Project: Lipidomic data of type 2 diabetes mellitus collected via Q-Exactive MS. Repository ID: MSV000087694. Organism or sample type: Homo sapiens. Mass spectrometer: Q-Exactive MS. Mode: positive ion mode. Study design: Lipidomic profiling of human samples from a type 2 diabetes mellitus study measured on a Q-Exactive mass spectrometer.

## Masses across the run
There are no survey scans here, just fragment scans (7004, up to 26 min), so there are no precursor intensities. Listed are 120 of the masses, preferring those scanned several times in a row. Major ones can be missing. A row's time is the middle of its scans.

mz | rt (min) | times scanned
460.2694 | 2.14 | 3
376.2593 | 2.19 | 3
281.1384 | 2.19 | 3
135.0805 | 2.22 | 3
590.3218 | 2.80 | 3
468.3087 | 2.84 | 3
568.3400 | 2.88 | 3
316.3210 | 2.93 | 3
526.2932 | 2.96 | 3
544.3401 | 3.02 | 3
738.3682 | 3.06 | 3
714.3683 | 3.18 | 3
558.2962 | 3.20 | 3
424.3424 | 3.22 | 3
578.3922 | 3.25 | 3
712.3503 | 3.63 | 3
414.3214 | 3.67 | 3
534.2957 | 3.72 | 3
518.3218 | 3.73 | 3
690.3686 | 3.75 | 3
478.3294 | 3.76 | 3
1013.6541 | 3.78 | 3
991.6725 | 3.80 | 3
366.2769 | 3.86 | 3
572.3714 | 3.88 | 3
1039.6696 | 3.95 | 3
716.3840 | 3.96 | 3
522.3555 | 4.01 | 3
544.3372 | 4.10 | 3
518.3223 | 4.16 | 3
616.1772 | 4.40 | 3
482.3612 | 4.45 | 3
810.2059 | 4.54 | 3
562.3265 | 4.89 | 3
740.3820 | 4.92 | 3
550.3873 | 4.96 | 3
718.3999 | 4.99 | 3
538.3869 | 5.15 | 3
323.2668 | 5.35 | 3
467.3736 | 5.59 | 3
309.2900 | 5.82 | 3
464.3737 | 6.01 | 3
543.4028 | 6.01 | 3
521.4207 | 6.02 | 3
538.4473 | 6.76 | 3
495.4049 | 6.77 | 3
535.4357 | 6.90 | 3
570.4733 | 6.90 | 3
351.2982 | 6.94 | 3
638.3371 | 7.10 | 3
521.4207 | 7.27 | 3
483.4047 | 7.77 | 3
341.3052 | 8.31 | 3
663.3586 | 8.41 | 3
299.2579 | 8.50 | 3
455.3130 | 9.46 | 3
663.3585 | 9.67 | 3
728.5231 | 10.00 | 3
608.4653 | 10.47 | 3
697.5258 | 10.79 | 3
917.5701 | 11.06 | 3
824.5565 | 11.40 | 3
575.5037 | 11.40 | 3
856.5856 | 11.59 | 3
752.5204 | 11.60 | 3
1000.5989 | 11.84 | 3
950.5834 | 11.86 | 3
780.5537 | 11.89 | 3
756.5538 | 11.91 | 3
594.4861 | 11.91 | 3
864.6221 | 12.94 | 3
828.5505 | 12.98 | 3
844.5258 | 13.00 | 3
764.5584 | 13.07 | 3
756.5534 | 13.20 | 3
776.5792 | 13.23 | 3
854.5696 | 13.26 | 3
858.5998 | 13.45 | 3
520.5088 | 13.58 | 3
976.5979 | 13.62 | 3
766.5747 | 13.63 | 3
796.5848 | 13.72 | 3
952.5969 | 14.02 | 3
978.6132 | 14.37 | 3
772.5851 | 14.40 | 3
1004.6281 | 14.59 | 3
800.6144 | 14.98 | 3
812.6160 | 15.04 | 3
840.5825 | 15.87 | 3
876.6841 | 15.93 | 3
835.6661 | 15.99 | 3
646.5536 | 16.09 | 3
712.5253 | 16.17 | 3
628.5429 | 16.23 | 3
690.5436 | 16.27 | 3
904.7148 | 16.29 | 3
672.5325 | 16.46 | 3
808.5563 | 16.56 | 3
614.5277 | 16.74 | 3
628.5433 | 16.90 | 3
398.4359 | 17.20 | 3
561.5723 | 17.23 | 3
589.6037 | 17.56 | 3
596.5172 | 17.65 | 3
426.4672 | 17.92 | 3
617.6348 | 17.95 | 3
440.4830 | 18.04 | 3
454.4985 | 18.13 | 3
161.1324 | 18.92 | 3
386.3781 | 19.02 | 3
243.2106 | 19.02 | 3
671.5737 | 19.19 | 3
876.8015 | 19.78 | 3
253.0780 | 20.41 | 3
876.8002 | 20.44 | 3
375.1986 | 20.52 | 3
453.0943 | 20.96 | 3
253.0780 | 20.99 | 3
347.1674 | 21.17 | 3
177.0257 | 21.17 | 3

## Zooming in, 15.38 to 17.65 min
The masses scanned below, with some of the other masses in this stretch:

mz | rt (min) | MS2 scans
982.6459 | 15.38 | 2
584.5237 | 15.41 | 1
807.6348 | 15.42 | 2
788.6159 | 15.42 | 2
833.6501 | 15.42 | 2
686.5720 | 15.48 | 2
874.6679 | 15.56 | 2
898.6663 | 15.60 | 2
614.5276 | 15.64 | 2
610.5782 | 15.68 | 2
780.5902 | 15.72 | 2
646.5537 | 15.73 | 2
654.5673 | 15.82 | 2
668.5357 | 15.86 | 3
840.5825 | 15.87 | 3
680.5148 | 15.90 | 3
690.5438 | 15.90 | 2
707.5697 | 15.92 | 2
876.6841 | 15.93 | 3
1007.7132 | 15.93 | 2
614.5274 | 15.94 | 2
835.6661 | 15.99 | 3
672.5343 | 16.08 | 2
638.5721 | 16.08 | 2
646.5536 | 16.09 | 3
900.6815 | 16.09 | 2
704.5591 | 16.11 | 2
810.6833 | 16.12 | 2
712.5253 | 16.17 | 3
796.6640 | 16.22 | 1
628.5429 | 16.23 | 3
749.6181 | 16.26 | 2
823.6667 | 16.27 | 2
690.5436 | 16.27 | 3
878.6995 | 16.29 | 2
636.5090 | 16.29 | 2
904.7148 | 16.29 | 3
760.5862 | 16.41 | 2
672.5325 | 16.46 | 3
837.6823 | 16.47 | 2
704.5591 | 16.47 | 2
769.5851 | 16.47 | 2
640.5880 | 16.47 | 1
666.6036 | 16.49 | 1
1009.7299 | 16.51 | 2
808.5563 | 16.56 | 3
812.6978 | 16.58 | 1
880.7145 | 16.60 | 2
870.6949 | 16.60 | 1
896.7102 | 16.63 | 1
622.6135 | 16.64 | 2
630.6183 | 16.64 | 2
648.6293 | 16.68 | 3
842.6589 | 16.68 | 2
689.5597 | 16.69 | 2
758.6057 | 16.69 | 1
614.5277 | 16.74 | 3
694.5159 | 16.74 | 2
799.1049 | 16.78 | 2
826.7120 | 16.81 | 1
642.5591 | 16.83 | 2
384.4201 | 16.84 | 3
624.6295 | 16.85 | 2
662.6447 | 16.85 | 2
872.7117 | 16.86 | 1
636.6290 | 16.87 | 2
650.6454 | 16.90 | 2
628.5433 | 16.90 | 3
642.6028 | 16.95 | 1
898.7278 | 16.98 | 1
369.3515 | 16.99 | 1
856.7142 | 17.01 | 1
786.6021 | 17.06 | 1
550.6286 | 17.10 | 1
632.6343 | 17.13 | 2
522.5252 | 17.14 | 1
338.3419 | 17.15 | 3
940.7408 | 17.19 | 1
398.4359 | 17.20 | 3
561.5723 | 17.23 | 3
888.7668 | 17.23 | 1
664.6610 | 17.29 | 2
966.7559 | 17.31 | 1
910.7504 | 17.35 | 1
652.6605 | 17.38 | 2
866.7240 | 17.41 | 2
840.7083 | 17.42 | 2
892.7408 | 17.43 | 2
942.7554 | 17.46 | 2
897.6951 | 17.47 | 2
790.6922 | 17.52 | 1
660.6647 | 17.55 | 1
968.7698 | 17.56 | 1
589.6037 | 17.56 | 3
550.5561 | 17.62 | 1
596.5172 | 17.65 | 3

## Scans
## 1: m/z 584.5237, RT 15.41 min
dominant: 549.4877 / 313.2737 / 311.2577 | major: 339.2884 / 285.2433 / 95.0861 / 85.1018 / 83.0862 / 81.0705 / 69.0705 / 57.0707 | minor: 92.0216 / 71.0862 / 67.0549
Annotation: Level 3: DG 32:1 | C35H66O5 | [M+NH4]+.
Annotated peaks: 57.0707 C4H9+ | 67.0549 C5H7+ | 69.0705 C5H9+ | 71.0862 C5H11+ | 81.0705 C6H9+ | 83.0862 C6H11+ | 85.1018 C6H13+ | 95.0861 C7H11+ | 285.2433 C17H33O3+

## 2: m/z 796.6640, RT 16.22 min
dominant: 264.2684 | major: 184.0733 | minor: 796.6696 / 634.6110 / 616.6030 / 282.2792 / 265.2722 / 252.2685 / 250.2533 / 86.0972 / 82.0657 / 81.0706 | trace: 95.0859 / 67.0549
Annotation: Fragments are those of a hexosylceramide. Mass fits HexCer 18:1;O2/23:1, C47H89NO8, as [M+H]+.
Annotated peaks: 67.0549 C5H7+ | 81.0706 C6H9+ | 82.0657 C5H8N+ | 95.0859 C7H11+ | 250.2533 C17H32N+ | 252.2685 C17H34N+ | 282.2792 C18H36NO+ | 616.6030 C41H78NO2+ | 796.6696 precursor

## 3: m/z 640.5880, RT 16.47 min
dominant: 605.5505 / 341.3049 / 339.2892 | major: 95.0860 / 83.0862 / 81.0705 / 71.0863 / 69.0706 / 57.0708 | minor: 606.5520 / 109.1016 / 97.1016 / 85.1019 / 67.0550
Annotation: Lipid: DG 18:0_18:1 (C39H74O5, [M+NH4]+).
Annotated peaks: 57.0708 C4H9+ | 67.0550 C5H7+ | 69.0706 C5H9+ | 71.0863 C5H11+ | 81.0705 C6H9+ | 83.0862 C6H11+ | 85.1019 C6H13+ | 95.0860 C7H11+ | 97.1016 C7H13+ | 109.1016 C8H13+ | 605.5505 C39H73O4+ loss of H2O + NH3

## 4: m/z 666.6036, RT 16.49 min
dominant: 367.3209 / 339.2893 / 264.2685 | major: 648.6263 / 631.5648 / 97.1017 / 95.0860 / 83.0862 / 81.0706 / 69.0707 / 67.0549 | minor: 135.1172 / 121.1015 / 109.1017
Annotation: Composition C41H80NO5+; not identified further. Estimated probability 1.00.
Annotated peaks: 67.0549 C5H7+ | 69.0707 C5H9+ | 81.0706 C6H9+ | 83.0862 C6H11+ | 95.0860 C7H11+ | 97.1017 C7H13+ | 109.1017 C8H13+ | 121.1015 C9H13+ | 135.1172 C10H15+ | 367.3209 C23H43O3+

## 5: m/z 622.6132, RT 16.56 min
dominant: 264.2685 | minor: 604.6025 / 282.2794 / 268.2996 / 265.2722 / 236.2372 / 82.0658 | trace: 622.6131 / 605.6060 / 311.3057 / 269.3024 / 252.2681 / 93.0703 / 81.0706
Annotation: The fragments point to ceramide: Cer 18:1;O2/22:0, C40H79NO3, [M+H]+.
Annotated peaks: 82.0658 C5H8N+ | 236.2372 C16H30N+ | 282.2794 C18H36NO+ | 622.6131 precursor

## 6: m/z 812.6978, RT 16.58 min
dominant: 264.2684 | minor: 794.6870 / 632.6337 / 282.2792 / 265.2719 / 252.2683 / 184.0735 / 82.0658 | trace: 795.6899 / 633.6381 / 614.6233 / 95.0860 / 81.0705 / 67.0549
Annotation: Level 3: HexCer 18:1;O2/24:0 | C48H93NO8 | [M+H]+.
Annotated peaks: 82.0658 C5H8N+ | 282.2792 C18H36NO+

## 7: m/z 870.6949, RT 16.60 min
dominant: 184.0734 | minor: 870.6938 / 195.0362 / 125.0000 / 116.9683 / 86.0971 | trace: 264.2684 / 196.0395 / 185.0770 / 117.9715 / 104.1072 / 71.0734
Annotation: phosphatidylcholine; PC 42:2; C50H96NO8P; [M+H]+. Only the total of carbons and double bonds is known.
Annotated peaks: 86.0971 C5H12N+ | 125.0000 C2H6O4P+ | 184.0734 C5H15NO4P+ | 870.6938 precursor

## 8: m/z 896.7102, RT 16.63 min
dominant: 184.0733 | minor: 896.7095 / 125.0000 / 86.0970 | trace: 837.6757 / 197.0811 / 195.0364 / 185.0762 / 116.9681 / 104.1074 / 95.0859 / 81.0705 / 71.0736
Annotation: [M+H]+ of PC 44:3, C52H98NO8P (rule-based lipid annotation).
Annotated peaks: 86.0970 C5H12N+ | 125.0000 C2H6O4P+ | 184.0733 C5H15NO4P+ | 896.7095 precursor

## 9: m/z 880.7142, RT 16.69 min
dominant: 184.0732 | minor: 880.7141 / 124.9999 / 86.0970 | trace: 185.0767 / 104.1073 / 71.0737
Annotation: Level 3: PC O-44:4 | C52H98NO7P | [M+H]+.
Annotated peaks: 86.0970 C5H12N+ | 124.9999 C2H6O4P+ | 184.0732 C5H15NO4P+ | 880.7141 precursor

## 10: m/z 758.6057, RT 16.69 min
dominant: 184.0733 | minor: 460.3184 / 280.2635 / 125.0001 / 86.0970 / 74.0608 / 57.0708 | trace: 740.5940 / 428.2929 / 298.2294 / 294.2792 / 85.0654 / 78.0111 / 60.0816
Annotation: Composition C43H85NO7P+; not identified further. Estimated probability 0.92. Class: Glycerophospholipids.
Annotated peaks: 57.0708 C4H9+ | 60.0816 C3H10N+ | 74.0608 C3H8NO+ | 86.0970 C5H12N+ | 125.0001 C2H6O4P+ | 184.0733 C5H15NO4P+ | 428.2929 C23H43NO4P+

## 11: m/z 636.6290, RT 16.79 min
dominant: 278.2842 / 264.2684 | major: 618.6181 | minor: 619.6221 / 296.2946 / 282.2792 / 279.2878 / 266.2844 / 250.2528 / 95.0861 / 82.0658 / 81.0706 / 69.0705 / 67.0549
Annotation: Lipid: Cer 41:1;O2 (C41H81NO3, [M+H]+).
Annotated peaks: 67.0549 C5H7+ | 69.0705 C5H9+ | 81.0706 C6H9+ | 82.0658 C5H8N+ | 95.0861 C7H11+ | 266.2844 C18H36N+ | 282.2792 C18H36NO+

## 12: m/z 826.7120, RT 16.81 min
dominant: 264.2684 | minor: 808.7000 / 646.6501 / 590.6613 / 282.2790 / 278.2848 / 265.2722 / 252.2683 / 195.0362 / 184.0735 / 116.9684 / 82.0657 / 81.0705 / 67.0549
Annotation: Level 3: HexCer 18:1;O2/25:0 | C49H95NO8 | [M+H]+.
Annotated peaks: 67.0549 C5H7+ | 81.0705 C6H9+ | 82.0657 C5H8N+ | 278.2848 C19H36N+ | 590.6613 C41H84N+ | 646.6501 C43H84NO2+

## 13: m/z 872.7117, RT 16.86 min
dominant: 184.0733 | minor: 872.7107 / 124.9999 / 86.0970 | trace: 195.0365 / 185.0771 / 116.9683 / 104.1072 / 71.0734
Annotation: phosphatidylcholine; PC 42:1; C50H98NO8P; [M+H]+.
Annotated peaks: 86.0970 C5H12N+ | 124.9999 C2H6O4P+ | 184.0733 C5H15NO4P+ | 872.7107 precursor

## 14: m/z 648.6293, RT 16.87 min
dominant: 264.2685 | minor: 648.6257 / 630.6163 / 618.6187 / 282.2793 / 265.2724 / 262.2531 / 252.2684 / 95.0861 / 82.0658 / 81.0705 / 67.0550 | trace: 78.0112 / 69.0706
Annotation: [M+H]+ of Cer 18:1;O2/24:1, C42H81NO3 (rule-based lipid annotation). Double-bond positions are not determined.
Annotated peaks: 67.0550 C5H7+ | 69.0706 C5H9+ | 81.0705 C6H9+ | 82.0658 C5H8N+ | 95.0861 C7H11+ | 262.2531 C18H32N+ | 282.2793 C18H36NO+ | 618.6187 C41H80NO2+ loss of CH2O | 648.6257 precursor

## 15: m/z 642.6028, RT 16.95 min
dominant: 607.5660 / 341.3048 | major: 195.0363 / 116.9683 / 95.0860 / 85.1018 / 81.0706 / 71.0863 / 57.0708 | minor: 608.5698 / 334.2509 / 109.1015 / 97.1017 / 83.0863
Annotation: DG 18:0_18:0, C39H76O5, [M+NH4]+; diacylglycerol by its class-specific fragments. The spectrum gives chain length, not branching or attachment site.
Annotated peaks: 57.0708 C4H9+ | 71.0863 C5H11+ | 81.0706 C6H9+ | 83.0863 C6H11+ | 85.1018 C6H13+ | 95.0860 C7H11+ | 97.1017 C7H13+ | 109.1015 C8H13+

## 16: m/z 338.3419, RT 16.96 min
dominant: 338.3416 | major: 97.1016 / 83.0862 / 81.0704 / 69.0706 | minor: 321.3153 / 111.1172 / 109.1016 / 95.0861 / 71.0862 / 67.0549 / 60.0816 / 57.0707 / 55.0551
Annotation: [M+H]+ of FA 22:1 amide, C22H43NO; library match, given at the level the spectrum supports. Double-bond position and branching are not determined.
Annotated peaks: 55.0551 C4H7+ | 57.0707 C4H9+ | 67.0549 C5H7+ | 69.0706 C5H9+ | 71.0862 C5H11+ | 81.0704 C6H9+ | 83.0862 C6H11+ | 95.0861 C7H11+ | 97.1016 C7H13+ | 109.1016 C8H13+ | 111.1172 C8H15+ | 321.3153 C22H41O+ loss of NH3 | 338.3416 precursor

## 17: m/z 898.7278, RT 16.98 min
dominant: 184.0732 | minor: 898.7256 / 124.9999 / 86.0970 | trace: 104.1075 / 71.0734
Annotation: Lipid: PC 44:2 (C52H100NO8P, [M+H]+).
Annotated peaks: 86.0970 C5H12N+ | 124.9999 C2H6O4P+ | 184.0732 C5H15NO4P+ | 898.7256 precursor

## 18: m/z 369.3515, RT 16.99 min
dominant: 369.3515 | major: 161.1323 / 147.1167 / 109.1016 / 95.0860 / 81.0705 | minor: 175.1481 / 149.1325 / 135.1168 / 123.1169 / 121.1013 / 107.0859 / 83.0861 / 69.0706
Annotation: Composition C27H45+; not identified further. Estimated probability 1.00.
Ranked candidates: 0.18 Cholestan-3-One, CC(C)CCCC(C)C1CCC2C3CCC4CC(=O)CCC4(C)C3CCC12C as [M+H-H2O]+ | 0.07 5-beta-cholestan-3-beta,6-beta-diol, CC(C)CCCC(C)C1CCC2C3CC(O)C4CC(O)CCC4(C)C3CCC12C as [M+H-2H2O]+ | 0.06 5beta-cholestane-3alpha,7alpha-diol, CC(C)CCCC(C)C1CCC2C3C(O)CC4CC(O)CCC4(C)C3CCC12C as [M+H-2H2O]+ | 0.06 5alpha-Hydroxycholesterol, CC(C)CCCC(C)C1CCC2C3CCC4(O)CC(O)CCC4(C)C3CCC12C as [M+H-2H2O]+ | 0.05 CC(C)CCCC(C)C1CCC2C3CCC4CC(O)CC(O)C4(C)C3CCC12C as [M+H-2H2O]+ | 0.58 not listed
Annotated peaks: 69.0706 C5H9+ | 81.0705 C6H9+ | 83.0861 C6H11+ | 95.0860 C7H11+ | 107.0859 C8H11+ | 109.1016 C8H13+ | 121.1013 C9H13+ | 123.1169 C9H15+ | 135.1168 C10H15+ | 147.1167 C11H15+ | 149.1325 C11H17+ | 161.1323 C12H17+ | 175.1481 C13H19+ | 369.3515 precursor

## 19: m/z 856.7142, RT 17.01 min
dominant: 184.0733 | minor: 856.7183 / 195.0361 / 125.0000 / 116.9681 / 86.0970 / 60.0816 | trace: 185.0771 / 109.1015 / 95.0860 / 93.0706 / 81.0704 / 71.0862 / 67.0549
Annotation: Lipid: PC O-42:2 (C50H98NO7P, [M+H]+).
Annotated peaks: 60.0816 C3H10N+ | 86.0970 C5H12N+ | 125.0000 C2H6O4P+ | 184.0733 C5H15NO4P+ | 856.7183 precursor

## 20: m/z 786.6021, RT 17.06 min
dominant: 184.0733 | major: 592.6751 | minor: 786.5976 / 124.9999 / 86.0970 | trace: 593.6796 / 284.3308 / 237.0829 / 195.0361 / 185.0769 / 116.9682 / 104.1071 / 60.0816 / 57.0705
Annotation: Lipid: PC 36:2 (C44H84NO8P, [M+H]+).
Annotated peaks: 86.0970 C5H12N+ | 124.9999 C2H6O4P+ | 184.0733 C5H15NO4P+ | 786.5976 precursor

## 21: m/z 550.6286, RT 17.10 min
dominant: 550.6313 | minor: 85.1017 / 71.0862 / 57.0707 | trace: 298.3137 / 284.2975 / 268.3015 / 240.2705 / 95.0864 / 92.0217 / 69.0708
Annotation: Composition C38H80N+; not identified further. Estimated probability 0.97.
Ranked candidates for C38H79N [M+H]+: 0.26 N,N-dimethylhexatriacontan-1-amine, CCCCCCCCCCCCCCCCCCCCCCCCCCCCCCCCCCCCN(C)C | 0.15 N-methylheptatriacontan-1-amine, CCCCCCCCCCCCCCCCCCCCCCCCCCCCCCCCCCCCCNC | 0.07 36-methylheptatriacontan-1-amine, CC(C)CCCCCCCCCCCCCCCCCCCCCCCCCCCCCCCCCCCN | 0.07 octatriacontan-1-amine, CCCCCCCCCCCCCCCCCCCCCCCCCCCCCCCCCCCCCCN | 0.45 not listed
Annotated peaks: 57.0707 C4H9+ | 69.0708 C5H9+ | 71.0862 C5H11+ | 85.1017 C6H13+ | 268.3015 C18H38N+ | 550.6313 precursor

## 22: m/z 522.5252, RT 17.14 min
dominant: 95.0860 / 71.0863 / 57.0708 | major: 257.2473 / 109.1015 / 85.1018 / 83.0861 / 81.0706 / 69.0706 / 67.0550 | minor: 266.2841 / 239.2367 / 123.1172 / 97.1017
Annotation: Composition C34H68NO2+; not identified further. Estimated probability 0.92.
Annotated peaks: 57.0708 C4H9+ | 67.0550 C5H7+ | 69.0706 C5H9+ | 71.0863 C5H11+ | 81.0706 C6H9+ | 83.0861 C6H11+ | 85.1018 C6H13+ | 95.0860 C7H11+ | 97.1017 C7H13+ | 109.1015 C8H13+ | 123.1172 C9H15+

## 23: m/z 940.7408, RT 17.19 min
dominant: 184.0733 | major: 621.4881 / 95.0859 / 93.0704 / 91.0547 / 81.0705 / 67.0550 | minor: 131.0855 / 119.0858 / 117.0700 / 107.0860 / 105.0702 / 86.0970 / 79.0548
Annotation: The ion is best explained as C61H98NO6+.
Annotated peaks: 67.0550 C5H7+ | 79.0548 C6H7+ | 81.0705 C6H9+ | 86.0970 C5H12N+ | 91.0547 C7H7+ | 93.0704 C7H9+ | 95.0859 C7H11+ | 105.0702 C8H9+ | 107.0860 C8H11+ | 117.0700 C9H9+ | 119.0858 C9H11+ | 131.0855 C10H11+ | 621.4881 C41H65O4+

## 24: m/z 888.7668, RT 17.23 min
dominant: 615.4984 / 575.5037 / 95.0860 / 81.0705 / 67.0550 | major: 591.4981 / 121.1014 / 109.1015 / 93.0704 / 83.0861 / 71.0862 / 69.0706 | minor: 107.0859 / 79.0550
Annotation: Ion formula probably C55H102NO7+.
Annotated peaks: 67.0550 C5H7+ | 69.0706 C5H9+ | 71.0862 C5H11+ | 79.0550 C6H7+ | 81.0705 C6H9+ | 83.0861 C6H11+ | 93.0704 C7H9+ | 95.0860 C7H11+ | 107.0859 C8H11+ | 109.1015 C8H13+ | 121.1014 C9H13+ | 575.5037 C37H67O4+

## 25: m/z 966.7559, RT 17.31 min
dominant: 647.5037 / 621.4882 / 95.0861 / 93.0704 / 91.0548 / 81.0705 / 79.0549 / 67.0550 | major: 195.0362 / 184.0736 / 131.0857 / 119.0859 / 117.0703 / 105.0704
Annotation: The ion is best explained as C63H100NO6+.
Annotated peaks: 67.0550 C5H7+ | 79.0549 C6H7+ | 81.0705 C6H9+ | 91.0548 C7H7+ | 93.0704 C7H9+ | 95.0861 C7H11+ | 105.0704 C8H9+ | 117.0703 C9H9+ | 119.0859 C9H11+ | 131.0857 C10H11+ | 621.4882 C41H65O4+ | 647.5037 C43H67O4+

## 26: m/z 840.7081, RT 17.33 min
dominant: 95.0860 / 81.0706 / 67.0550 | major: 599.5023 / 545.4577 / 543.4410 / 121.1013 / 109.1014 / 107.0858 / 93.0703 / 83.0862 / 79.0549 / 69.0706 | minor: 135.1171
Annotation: triacylglycerol; TG 50:6; C53H90O6; [M+NH4]+.
Annotated peaks: 67.0550 C5H7+ | 69.0706 C5H9+ | 79.0549 C6H7+ | 81.0706 C6H9+ | 83.0862 C6H11+ | 93.0703 C7H9+ | 95.0860 C7H11+ | 107.0858 C8H11+ | 109.1014 C8H13+ | 121.1013 C9H13+ | 135.1171 C10H15+ | 543.4410 C35H59O4+ | 545.4577 C35H61O4+

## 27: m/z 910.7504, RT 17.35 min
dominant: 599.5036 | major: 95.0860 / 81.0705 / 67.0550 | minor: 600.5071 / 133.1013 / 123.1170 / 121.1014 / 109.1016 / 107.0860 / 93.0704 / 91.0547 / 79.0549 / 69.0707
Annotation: Ion formula probably C57H100NO7+.
Annotated peaks: 67.0550 C5H7+ | 69.0707 C5H9+ | 79.0549 C6H7+ | 81.0705 C6H9+ | 91.0547 C7H7+ | 93.0704 C7H9+ | 95.0860 C7H11+ | 107.0860 C8H11+ | 109.1016 C8H13+ | 121.1014 C9H13+ | 123.1170 C9H15+ | 133.1013 C10H13+ | 599.5036 C39H67O4+

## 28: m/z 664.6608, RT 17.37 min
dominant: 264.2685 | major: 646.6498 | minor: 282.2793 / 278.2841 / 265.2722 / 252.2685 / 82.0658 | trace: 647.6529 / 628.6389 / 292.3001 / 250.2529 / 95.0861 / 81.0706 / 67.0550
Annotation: The fragments point to ceramide: Cer 18:1;O2/25:0, C43H85NO3, [M+H]+. Double-bond positions are not determined.
Annotated peaks: 82.0658 C5H8N+ | 282.2793 C18H36NO+ | 292.3001 C20H38N+ | 646.6498 C43H84NO2+ loss of H2O

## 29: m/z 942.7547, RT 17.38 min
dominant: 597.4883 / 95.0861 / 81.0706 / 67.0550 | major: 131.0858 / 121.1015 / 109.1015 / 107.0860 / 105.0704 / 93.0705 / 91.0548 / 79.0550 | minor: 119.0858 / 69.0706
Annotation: triacylglycerol; TG 58:11; C61H96O6; [M+NH4]+.
Annotated peaks: 67.0550 C5H7+ | 69.0706 C5H9+ | 79.0550 C6H7+ | 81.0706 C6H9+ | 91.0548 C7H7+ | 93.0705 C7H9+ | 95.0861 C7H11+ | 105.0704 C8H9+ | 107.0860 C8H11+ | 109.1015 C8H13+ | 119.0858 C9H11+ | 121.1015 C9H13+ | 131.0858 C10H11+ | 597.4883 C39H65O4+

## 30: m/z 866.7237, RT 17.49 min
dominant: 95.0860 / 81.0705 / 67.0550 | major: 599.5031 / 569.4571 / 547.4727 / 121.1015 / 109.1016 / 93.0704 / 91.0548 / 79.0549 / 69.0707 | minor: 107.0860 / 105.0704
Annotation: triacylglycerol; TG 52:7; C55H92O6; [M+NH4]+.
Annotated peaks: 67.0550 C5H7+ | 69.0707 C5H9+ | 79.0549 C6H7+ | 81.0705 C6H9+ | 91.0548 C7H7+ | 93.0704 C7H9+ | 95.0860 C7H11+ | 105.0704 C8H9+ | 107.0860 C8H11+ | 109.1016 C8H13+ | 121.1015 C9H13+ | 547.4727 C35H63O4+ | 569.4571 C37H61O4+

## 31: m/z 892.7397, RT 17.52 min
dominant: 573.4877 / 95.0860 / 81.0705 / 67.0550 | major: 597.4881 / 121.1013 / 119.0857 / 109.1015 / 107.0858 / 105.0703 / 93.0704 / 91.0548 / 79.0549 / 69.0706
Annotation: [M+NH4]+ of TG 54:8, C57H94O6 (rule-based lipid annotation).
Annotated peaks: 67.0550 C5H7+ | 69.0706 C5H9+ | 79.0549 C6H7+ | 81.0705 C6H9+ | 91.0548 C7H7+ | 93.0704 C7H9+ | 95.0860 C7H11+ | 105.0703 C8H9+ | 107.0858 C8H11+ | 109.1015 C8H13+ | 119.0857 C9H11+ | 121.1013 C9H13+ | 597.4881 C39H65O4+

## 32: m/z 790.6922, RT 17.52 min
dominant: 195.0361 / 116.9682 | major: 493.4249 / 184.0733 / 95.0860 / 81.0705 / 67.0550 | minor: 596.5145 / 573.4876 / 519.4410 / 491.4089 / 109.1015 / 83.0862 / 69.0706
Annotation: triacylglycerol; TG 46:3; C49H88O6; [M+NH4]+. Only the total of carbons and double bonds is known.
Annotated peaks: 67.0550 C5H7+ | 69.0706 C5H9+ | 81.0705 C6H9+ | 83.0862 C6H11+ | 95.0860 C7H11+ | 109.1015 C8H13+ | 519.4410 C33H59O4+

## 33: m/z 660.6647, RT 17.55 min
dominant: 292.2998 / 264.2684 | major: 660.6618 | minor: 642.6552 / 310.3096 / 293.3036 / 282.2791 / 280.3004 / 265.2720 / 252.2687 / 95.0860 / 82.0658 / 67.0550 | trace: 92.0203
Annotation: ceramide; Cer 44:1;O2; C44H87NO3; [M+H-H2O]+. Sum composition; the individual chains are not resolved.
Annotated peaks: 67.0550 C5H7+ | 82.0658 C5H8N+ | 95.0860 C7H11+ | 252.2687 C17H34N+ | 280.3004 C19H38N+ | 642.6552 C44H84NO+ loss of H2O | 660.6618 precursor

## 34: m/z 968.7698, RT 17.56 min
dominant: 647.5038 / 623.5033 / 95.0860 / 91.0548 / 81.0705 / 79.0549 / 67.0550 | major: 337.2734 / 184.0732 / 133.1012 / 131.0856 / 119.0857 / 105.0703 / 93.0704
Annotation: [M+NH4]+ of TG 60:12, C63H98O6 (rule-based lipid annotation).
Annotated peaks: 67.0550 C5H7+ | 79.0549 C6H7+ | 81.0705 C6H9+ | 91.0548 C7H7+ | 93.0704 C7H9+ | 95.0860 C7H11+ | 105.0703 C8H9+ | 119.0857 C9H11+ | 131.0856 C10H11+ | 133.1012 C10H13+ | 647.5038 C43H67O4+

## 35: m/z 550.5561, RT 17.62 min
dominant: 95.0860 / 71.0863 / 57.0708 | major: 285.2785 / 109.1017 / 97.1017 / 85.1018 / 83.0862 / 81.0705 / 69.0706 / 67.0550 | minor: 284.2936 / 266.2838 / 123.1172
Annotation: Composition C36H72NO2+; not identified further. Estimated probability 0.94.
Annotated peaks: 57.0708 C4H9+ | 67.0550 C5H7+ | 69.0706 C5H9+ | 71.0863 C5H11+ | 81.0705 C6H9+ | 83.0862 C6H11+ | 85.1018 C6H13+ | 95.0860 C7H11+ | 97.1017 C7H13+ | 109.1017 C8H13+ | 123.1172 C9H15+

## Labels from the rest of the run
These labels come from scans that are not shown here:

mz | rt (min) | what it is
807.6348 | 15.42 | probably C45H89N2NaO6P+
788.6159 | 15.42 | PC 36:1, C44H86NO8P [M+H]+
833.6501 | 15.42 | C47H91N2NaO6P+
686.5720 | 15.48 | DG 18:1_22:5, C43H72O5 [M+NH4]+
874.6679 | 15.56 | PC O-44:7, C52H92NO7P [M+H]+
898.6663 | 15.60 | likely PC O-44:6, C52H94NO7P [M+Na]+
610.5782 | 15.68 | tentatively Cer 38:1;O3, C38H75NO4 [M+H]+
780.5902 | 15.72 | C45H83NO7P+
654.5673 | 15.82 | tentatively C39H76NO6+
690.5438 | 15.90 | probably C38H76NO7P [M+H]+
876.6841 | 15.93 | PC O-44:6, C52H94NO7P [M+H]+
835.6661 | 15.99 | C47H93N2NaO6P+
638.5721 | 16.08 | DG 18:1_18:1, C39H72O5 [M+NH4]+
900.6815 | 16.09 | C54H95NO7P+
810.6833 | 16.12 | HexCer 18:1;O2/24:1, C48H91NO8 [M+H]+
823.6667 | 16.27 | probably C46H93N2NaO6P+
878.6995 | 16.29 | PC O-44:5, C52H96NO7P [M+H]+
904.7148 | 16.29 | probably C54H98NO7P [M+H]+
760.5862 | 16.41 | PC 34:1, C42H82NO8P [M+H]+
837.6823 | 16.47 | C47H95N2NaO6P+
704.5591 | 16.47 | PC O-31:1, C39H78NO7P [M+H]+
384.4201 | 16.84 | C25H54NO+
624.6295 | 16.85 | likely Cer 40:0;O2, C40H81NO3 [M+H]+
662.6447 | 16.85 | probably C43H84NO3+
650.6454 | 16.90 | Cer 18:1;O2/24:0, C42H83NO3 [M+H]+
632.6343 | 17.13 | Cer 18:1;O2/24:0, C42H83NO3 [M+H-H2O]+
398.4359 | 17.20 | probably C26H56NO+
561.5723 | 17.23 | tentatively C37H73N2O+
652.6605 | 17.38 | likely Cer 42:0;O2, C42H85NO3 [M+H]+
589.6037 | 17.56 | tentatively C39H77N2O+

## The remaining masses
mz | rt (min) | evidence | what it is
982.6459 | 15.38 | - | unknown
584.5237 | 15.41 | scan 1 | DG 32:1, C35H66O5 [M+NH4]+
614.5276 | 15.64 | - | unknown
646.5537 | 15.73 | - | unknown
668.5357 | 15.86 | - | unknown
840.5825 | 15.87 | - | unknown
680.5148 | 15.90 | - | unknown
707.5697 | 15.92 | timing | probably [M+NH4]+ of the molecule that gives 690.5438 (C38H76NO7P)
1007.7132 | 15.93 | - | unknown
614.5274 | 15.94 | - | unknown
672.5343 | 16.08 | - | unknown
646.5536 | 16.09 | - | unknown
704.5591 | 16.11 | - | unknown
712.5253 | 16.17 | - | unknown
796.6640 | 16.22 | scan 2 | HexCer 18:1;O2/23:1, C47H89NO8 [M+H]+
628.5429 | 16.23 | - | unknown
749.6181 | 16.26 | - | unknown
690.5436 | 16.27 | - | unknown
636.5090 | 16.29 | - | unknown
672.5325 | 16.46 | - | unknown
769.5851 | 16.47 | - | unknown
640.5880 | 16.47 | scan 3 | DG 18:0_18:1, C39H74O5 [M+NH4]+
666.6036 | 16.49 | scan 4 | C41H80NO5+
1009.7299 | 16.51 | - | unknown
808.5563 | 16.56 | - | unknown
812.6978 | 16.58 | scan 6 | HexCer 18:1;O2/24:0, C48H93NO8 [M+H]+
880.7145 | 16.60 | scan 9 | PC O-44:4, C52H98NO7P [M+H]+
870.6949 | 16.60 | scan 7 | PC 42:2, C50H96NO8P [M+H]+
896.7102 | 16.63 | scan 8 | PC 44:3, C52H98NO8P [M+H]+
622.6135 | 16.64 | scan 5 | Cer 18:1;O2/22:0, C40H79NO3 [M+H]+
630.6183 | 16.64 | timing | probably [M+H-H2O]+ of the molecule that gives 648.6293 (Cer 18:1;O2/24:1)
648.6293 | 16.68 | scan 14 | Cer 18:1;O2/24:1, C42H81NO3 [M+H]+
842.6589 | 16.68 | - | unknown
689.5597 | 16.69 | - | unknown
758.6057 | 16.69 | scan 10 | C43H85NO7P+
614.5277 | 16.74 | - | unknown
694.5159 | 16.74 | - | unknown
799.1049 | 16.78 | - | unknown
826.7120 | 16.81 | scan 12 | HexCer 18:1;O2/25:0, C49H95NO8 [M+H]+
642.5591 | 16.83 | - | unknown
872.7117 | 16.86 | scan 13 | PC 42:1, C50H98NO8P [M+H]+
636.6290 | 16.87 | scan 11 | Cer 41:1;O2, C41H81NO3 [M+H]+
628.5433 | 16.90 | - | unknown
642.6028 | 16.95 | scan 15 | DG 18:0_18:0, C39H76O5 [M+NH4]+
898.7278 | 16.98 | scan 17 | PC 44:2, C52H100NO8P [M+H]+
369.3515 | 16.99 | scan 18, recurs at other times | C27H45+ (perhaps background, or a peak's tail)
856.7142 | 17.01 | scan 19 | PC O-42:2, C50H98NO7P [M+H]+
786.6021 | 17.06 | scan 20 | PC 36:2, C44H84NO8P [M+H]+
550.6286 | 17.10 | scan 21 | C38H80N+
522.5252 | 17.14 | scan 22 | C34H68NO2+
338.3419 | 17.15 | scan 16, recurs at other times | putatively FA 22:1 amide, C22H43NO [M+H]+, usually a lab contaminant (perhaps background, or a peak's tail)
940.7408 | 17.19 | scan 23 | C61H98NO6+
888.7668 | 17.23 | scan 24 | tentatively C55H102NO7+
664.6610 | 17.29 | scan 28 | Cer 18:1;O2/25:0, C43H85NO3 [M+H]+
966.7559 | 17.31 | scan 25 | C63H100NO6+
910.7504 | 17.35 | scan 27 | tentatively C57H100NO7+
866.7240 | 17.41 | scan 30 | TG 52:7, C55H92O6 [M+NH4]+
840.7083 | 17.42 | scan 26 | TG 50:6, C53H90O6 [M+NH4]+
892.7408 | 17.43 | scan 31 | TG 54:8, C57H94O6 [M+NH4]+
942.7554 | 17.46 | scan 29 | TG 58:11, C61H96O6 [M+NH4]+
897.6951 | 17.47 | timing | probably [M+Na]+ of the molecule that gives 892.7408 (TG 54:8)
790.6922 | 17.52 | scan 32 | TG 46:3, C49H88O6 [M+NH4]+
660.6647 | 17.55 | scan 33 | Cer 44:1;O2, C44H87NO3 [M+H-H2O]+
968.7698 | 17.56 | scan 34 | TG 60:12, C63H98O6 [M+NH4]+
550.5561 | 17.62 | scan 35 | C36H72NO2+
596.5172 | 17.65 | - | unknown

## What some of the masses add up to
- At 15.90 min, 2 masses probably come from one molecule, C38H76NO7P: 690.5438 [M+H]+ and 707.5697 [M+NH4]+.
- At 16.68 min, 2 masses probably come from one molecule, Cer 18:1;O2/24:1 (C42H81NO3): 648.6293 [M+H]+ and 630.6183 [M+H-H2O]+.
- At 17.43 min, 2 masses probably come from one molecule, TG 54:8 (C57H94O6): 892.7408 [M+NH4]+ and 897.6951 [M+Na]+.